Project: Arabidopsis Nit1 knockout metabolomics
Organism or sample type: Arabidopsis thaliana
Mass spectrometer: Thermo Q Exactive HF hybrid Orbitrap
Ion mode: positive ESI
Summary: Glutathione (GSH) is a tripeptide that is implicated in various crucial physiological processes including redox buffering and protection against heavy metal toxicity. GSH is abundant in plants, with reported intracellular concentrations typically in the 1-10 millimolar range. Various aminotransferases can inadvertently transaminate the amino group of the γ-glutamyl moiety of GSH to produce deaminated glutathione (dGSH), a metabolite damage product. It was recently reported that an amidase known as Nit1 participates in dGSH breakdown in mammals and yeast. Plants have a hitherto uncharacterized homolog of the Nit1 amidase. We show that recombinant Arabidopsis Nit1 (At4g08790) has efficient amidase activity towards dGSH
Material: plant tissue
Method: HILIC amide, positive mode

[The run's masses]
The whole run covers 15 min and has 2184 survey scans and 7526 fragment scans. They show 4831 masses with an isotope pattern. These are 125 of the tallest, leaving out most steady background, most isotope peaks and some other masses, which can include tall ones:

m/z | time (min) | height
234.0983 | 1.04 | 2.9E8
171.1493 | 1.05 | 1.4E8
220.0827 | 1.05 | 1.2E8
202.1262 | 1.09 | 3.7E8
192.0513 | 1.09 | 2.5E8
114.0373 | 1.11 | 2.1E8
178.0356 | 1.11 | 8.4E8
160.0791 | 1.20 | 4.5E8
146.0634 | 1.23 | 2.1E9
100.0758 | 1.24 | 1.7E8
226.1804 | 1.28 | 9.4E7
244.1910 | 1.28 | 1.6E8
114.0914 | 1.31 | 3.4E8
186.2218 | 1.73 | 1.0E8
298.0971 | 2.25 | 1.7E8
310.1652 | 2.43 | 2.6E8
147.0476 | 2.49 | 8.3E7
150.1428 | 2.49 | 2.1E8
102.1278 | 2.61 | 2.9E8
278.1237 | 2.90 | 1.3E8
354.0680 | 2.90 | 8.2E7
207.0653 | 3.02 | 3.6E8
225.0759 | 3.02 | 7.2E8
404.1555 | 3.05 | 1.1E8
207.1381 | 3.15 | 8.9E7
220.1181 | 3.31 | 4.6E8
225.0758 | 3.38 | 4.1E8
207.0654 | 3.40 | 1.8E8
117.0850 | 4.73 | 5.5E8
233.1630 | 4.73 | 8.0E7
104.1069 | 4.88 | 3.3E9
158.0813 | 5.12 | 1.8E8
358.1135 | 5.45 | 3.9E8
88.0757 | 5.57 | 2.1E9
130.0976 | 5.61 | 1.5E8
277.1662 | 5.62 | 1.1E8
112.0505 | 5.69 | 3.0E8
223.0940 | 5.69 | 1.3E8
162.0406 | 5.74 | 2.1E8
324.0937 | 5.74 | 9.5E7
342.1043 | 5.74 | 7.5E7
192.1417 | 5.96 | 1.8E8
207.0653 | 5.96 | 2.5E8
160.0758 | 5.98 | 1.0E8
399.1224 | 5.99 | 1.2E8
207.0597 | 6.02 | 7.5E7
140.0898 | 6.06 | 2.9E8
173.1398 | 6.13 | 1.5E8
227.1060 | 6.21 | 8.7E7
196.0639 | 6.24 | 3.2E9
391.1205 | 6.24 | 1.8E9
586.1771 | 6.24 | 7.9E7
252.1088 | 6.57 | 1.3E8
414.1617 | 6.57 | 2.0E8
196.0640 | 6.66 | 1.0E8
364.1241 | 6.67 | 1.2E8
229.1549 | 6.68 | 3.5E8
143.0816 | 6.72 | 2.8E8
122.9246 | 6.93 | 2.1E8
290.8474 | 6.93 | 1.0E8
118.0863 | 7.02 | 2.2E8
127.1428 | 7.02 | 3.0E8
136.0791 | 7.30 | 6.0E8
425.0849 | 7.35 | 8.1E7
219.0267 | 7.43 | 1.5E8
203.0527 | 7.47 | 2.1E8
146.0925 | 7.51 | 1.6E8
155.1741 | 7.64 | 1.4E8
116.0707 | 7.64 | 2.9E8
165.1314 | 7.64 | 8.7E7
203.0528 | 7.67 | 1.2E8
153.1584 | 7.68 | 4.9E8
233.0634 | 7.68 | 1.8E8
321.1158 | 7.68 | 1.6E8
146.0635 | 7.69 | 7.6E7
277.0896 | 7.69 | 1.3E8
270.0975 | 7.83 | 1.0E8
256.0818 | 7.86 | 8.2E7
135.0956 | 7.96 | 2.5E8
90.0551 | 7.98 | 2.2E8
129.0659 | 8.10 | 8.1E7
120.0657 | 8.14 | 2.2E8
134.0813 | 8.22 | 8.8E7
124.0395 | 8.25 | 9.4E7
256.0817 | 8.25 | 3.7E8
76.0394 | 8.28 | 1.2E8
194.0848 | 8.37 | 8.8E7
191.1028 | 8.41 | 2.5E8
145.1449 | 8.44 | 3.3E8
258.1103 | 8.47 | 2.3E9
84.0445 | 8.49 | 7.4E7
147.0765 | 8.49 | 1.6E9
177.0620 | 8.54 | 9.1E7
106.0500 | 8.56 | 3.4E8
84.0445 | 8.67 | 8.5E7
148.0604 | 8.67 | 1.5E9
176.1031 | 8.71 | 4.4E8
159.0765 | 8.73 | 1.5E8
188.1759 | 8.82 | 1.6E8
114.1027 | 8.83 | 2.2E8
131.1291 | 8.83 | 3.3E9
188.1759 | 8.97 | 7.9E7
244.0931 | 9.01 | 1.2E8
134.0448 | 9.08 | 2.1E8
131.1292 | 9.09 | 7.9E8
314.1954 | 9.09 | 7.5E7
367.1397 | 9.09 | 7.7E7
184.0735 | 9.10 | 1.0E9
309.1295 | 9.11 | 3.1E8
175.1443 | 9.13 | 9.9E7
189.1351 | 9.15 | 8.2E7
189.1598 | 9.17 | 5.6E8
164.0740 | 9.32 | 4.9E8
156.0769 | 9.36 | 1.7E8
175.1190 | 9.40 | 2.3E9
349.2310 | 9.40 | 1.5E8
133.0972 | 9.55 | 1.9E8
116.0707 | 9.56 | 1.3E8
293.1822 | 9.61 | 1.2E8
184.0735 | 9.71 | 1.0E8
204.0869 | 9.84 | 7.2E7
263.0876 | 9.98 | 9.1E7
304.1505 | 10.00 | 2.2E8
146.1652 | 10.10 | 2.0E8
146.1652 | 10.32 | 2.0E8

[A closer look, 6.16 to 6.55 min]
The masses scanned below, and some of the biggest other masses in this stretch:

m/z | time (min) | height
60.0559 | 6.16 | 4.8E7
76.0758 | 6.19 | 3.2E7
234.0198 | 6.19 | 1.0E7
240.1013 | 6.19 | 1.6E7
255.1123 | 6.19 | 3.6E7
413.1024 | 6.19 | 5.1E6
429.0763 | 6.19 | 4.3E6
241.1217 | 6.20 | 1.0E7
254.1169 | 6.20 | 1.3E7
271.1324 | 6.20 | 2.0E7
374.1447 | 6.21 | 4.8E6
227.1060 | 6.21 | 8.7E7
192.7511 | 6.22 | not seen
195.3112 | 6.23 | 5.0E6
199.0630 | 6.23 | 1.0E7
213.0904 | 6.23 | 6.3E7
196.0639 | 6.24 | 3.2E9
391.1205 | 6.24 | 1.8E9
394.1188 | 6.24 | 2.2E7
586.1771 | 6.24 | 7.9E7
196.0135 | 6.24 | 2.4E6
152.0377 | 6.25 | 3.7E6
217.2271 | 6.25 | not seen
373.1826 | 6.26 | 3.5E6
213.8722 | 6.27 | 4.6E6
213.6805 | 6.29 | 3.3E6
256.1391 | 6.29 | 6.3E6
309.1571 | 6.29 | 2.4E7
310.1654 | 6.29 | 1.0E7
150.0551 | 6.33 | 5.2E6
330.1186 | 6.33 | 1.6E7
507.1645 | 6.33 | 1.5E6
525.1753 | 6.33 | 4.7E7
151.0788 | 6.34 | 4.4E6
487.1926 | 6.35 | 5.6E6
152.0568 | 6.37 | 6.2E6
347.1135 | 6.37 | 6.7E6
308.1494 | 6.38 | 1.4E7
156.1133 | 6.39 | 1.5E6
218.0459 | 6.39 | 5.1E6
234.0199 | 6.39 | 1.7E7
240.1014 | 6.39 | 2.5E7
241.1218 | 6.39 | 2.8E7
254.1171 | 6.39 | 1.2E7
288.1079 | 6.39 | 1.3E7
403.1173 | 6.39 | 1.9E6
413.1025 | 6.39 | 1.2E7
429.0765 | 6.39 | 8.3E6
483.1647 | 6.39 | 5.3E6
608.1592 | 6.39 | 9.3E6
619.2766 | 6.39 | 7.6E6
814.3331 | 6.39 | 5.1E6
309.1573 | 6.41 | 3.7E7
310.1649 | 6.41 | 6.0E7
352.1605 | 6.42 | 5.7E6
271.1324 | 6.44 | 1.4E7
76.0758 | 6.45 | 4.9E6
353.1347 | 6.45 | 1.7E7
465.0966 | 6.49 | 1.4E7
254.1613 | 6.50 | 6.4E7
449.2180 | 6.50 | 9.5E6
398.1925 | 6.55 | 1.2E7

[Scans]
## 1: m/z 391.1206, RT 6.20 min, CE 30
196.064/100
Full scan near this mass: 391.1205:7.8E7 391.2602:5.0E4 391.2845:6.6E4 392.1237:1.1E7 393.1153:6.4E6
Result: Likely MES, O=S(=O)(O)CCN1CCOCC1 (C6H13NO4S, [2M+H]+). Another ion of the same compound would help confirm this. (p = 0.88)

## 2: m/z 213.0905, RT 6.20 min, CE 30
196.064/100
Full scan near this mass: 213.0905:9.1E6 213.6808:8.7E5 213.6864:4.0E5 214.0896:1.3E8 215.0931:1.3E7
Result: Appears at about the same time as scan 1, and the two masses fit one molecule, C6H13NO4S, as [2M+H]+ there and [M+NH4]+ here. That would make the ion C6H17N2O4S+.

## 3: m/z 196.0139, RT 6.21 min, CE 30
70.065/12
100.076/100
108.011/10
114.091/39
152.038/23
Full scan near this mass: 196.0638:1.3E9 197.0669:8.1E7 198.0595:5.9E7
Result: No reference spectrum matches. No formula scored well. The spectrum may be mixed.

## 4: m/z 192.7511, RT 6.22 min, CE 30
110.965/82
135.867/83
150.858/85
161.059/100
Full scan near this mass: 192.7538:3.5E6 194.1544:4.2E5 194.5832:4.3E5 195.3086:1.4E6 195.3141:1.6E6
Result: Likely inorganic or metal-containing ion. (p = 0.65)

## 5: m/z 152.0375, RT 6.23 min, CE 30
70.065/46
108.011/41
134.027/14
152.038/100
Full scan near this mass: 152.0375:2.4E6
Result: Composition C4H10NO3S+; not identified further. (p = 1.00)

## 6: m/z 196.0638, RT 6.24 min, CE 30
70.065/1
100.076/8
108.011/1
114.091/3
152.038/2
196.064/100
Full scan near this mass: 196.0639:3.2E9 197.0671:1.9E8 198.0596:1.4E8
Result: Elutes with scan 1, and together they fit one molecule, C6H13NO4S, as [2M+H]+ there and [M+H]+ here. Level 2: MES | C6H13NO4S | [M+H]+ | O=S(=O)(O)CCN1CCOCC1. Belongs to Organoheterocyclic compounds / Oxazinanes.

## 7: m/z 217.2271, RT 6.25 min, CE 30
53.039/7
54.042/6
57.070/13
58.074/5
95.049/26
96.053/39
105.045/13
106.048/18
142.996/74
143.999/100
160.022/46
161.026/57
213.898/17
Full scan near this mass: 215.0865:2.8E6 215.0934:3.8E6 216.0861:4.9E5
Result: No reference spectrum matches. No formula scored well. By mass alone: 57.070 C4H9+.

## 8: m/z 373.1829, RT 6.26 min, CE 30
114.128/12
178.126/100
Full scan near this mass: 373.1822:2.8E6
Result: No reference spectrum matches. Tentative formulas, best first: C17H30ClN4OS+ 0.16. By mass alone: 114.128 C7H16N+.

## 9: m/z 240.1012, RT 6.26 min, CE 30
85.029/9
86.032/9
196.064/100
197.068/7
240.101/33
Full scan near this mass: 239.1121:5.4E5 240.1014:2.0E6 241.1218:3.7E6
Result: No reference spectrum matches. Tentative formulas, best first: C7H18N3O4S+ 0.28. By mass alone: 85.029 C4H5O2+.

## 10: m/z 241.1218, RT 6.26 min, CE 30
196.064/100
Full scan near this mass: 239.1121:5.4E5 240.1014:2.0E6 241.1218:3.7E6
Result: Composition C8H21N2O4S+; not identified further. A better scan would help confirm this. (p = 0.92)

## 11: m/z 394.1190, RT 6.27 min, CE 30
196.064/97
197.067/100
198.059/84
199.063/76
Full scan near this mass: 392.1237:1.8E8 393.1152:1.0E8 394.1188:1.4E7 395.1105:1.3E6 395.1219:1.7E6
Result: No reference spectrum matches. No formula scored well.

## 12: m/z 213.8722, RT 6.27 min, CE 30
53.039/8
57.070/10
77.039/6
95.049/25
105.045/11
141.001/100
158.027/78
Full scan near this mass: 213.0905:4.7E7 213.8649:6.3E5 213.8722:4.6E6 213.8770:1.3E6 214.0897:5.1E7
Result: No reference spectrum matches. No formula scored well. The spectrum may be mixed.

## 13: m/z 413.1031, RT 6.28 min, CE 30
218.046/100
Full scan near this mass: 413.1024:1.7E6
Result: Tentatively MES, O=S(=O)(O)CCN1CCOCC1 or a related isomer (C6H13NO4S, [2M+Na]+). Another ion of the same compound would help confirm this. (p = 0.61)

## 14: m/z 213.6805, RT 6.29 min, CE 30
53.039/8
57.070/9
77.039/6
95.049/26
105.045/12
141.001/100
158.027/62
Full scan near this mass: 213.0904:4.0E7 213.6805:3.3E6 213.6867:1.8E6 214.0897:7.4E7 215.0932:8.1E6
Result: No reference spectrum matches. No formula scored well. The spectrum may be mixed.

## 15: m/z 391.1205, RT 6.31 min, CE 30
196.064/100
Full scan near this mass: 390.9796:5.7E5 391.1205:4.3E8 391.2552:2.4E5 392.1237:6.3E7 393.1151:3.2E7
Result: Likely MES, O=S(=O)(O)CCN1CCOCC1 (C6H13NO4S, [2M+H]+). Another ion of the same compound would help confirm this. (p = 0.88)

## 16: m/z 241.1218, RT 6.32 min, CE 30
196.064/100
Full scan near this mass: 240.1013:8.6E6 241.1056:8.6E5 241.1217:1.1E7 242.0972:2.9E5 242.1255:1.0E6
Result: Composition C8H21N2O4S+; not identified further. A better scan would help confirm this. (p = 0.92)

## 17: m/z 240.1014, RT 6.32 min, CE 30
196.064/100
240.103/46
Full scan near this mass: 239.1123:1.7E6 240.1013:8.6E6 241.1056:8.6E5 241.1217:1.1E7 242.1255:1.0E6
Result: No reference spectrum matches. Tentative formulas, best first: C7H18N3O4S+ 0.63. If right, neutral C7H17N3O4S, [M+H]+.

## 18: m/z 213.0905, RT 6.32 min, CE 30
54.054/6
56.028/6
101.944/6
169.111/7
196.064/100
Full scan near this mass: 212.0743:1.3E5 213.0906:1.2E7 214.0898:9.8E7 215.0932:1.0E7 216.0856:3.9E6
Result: Comes out with scan 1, and together they fit one molecule, C6H13NO4S, as [2M+H]+ there and [M+NH4]+ here. So this ion is probably C6H17N2O4S+.

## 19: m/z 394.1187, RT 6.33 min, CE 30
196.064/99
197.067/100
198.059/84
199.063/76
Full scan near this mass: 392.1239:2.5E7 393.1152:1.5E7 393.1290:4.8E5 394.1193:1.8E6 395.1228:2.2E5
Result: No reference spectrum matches. No formula scored well.

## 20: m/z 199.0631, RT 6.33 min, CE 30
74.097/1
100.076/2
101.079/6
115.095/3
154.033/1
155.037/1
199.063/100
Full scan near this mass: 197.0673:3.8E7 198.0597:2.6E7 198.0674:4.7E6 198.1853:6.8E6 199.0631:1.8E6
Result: Composition C6H13FNO3S+; not identified further. What was isolated is the M+1 isotope of that ion.

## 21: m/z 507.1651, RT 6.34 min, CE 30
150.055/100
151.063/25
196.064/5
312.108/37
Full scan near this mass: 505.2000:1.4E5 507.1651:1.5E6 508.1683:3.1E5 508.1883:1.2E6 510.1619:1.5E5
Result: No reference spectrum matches. Tentative formulas, best first: C20H31N2O11S+ 0.59.

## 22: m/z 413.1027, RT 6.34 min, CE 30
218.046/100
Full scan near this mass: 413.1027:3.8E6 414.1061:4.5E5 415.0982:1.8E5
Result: Likely MES, O=S(=O)(O)CCN1CCOCC1 or a close isomer (C6H13NO4S, [2M+Na]+). Another ion of the same compound would help confirm this. (p = 0.71)

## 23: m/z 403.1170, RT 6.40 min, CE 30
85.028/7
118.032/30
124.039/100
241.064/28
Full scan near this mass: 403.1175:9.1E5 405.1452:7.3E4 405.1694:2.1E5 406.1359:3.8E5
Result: Best ion formula, uncertain: C16H23N2O8S+. Another ion of the same compound would help confirm this. (p = 0.77)

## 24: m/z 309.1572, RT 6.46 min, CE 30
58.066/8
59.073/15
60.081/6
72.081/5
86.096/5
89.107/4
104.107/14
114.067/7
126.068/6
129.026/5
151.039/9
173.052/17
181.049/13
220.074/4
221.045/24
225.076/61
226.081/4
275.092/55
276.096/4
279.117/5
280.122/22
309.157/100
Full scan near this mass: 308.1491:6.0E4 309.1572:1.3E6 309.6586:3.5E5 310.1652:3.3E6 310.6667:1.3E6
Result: Likely multiply charged ion. Another ion of the same compound would help confirm this. (p = 0.90)

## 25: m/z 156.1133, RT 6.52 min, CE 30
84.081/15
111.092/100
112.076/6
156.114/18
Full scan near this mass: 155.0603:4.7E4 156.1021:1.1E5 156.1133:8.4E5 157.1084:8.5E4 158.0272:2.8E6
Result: Fragment formulas: 112.076 C6H10NO+, 111.092 C6H11N2+, 84.081 C5H10N+. Ion C7H14N3O+, likely [M+H]+ of C7H13N3O; structure open. (p = 0.72) Class: Carboxylic acids and derivatives.

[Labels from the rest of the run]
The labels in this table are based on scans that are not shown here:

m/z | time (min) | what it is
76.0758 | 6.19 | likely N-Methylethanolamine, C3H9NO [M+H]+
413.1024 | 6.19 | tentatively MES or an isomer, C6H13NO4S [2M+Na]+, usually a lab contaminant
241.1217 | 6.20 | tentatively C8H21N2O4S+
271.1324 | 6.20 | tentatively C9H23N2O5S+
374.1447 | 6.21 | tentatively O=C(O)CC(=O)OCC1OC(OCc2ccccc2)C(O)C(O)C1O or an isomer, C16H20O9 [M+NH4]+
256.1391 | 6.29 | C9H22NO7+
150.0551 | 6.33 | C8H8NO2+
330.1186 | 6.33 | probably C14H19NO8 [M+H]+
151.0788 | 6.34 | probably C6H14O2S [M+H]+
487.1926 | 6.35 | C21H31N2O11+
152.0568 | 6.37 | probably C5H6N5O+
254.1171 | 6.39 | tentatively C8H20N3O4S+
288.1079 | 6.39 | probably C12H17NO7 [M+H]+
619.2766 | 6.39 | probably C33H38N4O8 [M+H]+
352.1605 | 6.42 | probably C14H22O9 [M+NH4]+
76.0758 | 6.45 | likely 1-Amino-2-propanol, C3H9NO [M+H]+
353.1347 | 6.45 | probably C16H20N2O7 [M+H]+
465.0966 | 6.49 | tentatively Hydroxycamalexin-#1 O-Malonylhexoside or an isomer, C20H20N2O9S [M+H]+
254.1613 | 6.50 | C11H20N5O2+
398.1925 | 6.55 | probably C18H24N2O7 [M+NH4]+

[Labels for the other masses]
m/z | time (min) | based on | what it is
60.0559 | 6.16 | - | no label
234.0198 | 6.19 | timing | probably [M+K]+ of the molecule that gives 413.1024 (tentatively MES or an isomer), usually a lab contaminant
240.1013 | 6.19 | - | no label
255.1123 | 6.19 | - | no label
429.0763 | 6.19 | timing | probably [2M+K]+ of the molecule that gives 413.1024 (tentatively MES or an isomer), usually a lab contaminant
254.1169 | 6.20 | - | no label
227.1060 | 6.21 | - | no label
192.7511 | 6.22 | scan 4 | probably an inorganic or metal-containing ion (not in the survey scan, so doubtful)
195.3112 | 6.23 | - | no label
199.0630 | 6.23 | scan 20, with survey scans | probably an isotope peak of 196.0639
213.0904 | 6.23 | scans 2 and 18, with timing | probably [M+NH4]+ of the molecule that gives 196.0639 (putatively MES), usually a lab contaminant
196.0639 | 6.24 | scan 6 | putatively MES, C6H13NO4S [M+H]+, usually a lab contaminant
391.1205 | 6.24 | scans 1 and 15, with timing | probably [2M+H]+ of the molecule that gives 196.0639 (putatively MES), usually a lab contaminant
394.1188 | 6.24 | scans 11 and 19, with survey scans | probably an isotope peak of 391.1205
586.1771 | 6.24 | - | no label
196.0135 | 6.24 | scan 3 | no label
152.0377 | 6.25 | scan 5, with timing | C4H10NO3S+, probably an in-source fragment of the molecule that gives 196.0639 (putatively MES), usually a lab contaminant
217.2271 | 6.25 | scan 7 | no label
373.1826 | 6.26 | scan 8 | no label
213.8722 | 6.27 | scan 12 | no label
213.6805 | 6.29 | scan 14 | no label
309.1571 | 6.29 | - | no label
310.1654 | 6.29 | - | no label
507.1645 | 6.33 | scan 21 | no label
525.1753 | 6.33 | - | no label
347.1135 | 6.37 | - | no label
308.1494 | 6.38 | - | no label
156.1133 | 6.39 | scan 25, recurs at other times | probably C7H13N3O [M+H]+ (perhaps background, or a peak's tail)
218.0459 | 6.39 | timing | probably [M+Na]+ of the molecule that gives 413.1025 (likely MES or an isomer), usually a lab contaminant
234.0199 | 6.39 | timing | probably [M+K]+ of the molecule that gives 413.1025 (likely MES or an isomer), usually a lab contaminant
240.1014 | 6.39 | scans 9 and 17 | no label
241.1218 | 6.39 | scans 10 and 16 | probably C8H21N2O4S+
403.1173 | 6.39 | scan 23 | tentatively C16H23N2O8S+
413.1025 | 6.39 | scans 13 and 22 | likely MES or an isomer, C6H13NO4S [2M+Na]+, usually a lab contaminant
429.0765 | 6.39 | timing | probably [2M+K]+ of the molecule that gives 413.1025 (likely MES or an isomer), usually a lab contaminant
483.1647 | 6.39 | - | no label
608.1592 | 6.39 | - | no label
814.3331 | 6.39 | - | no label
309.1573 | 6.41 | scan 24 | probably a multiply charged ion
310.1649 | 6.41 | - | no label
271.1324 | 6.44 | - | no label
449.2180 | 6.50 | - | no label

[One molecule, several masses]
- At 6.19 min, 3 masses probably come from one molecule, tentatively MES or an isomer (C6H13NO4S), usually a lab contaminant: 413.1024 [2M+Na]+, 234.0198 [M+K]+ and 429.0763 [2M+K]+.
- At 6.24 min, 4 masses probably come from one molecule, putatively MES (C6H13NO4S), usually a lab contaminant: 196.0639 [M+H]+, 213.0904 [M+NH4]+, 391.1205 [2M+H]+ and 152.0377 fragment.
- At 6.39 min, 4 masses probably come from one molecule, likely MES or an isomer (C6H13NO4S), usually a lab contaminant: 413.1025 [2M+Na]+, 218.0459 [M+Na]+, 234.0199 [M+K]+ and 429.0765 [2M+K]+.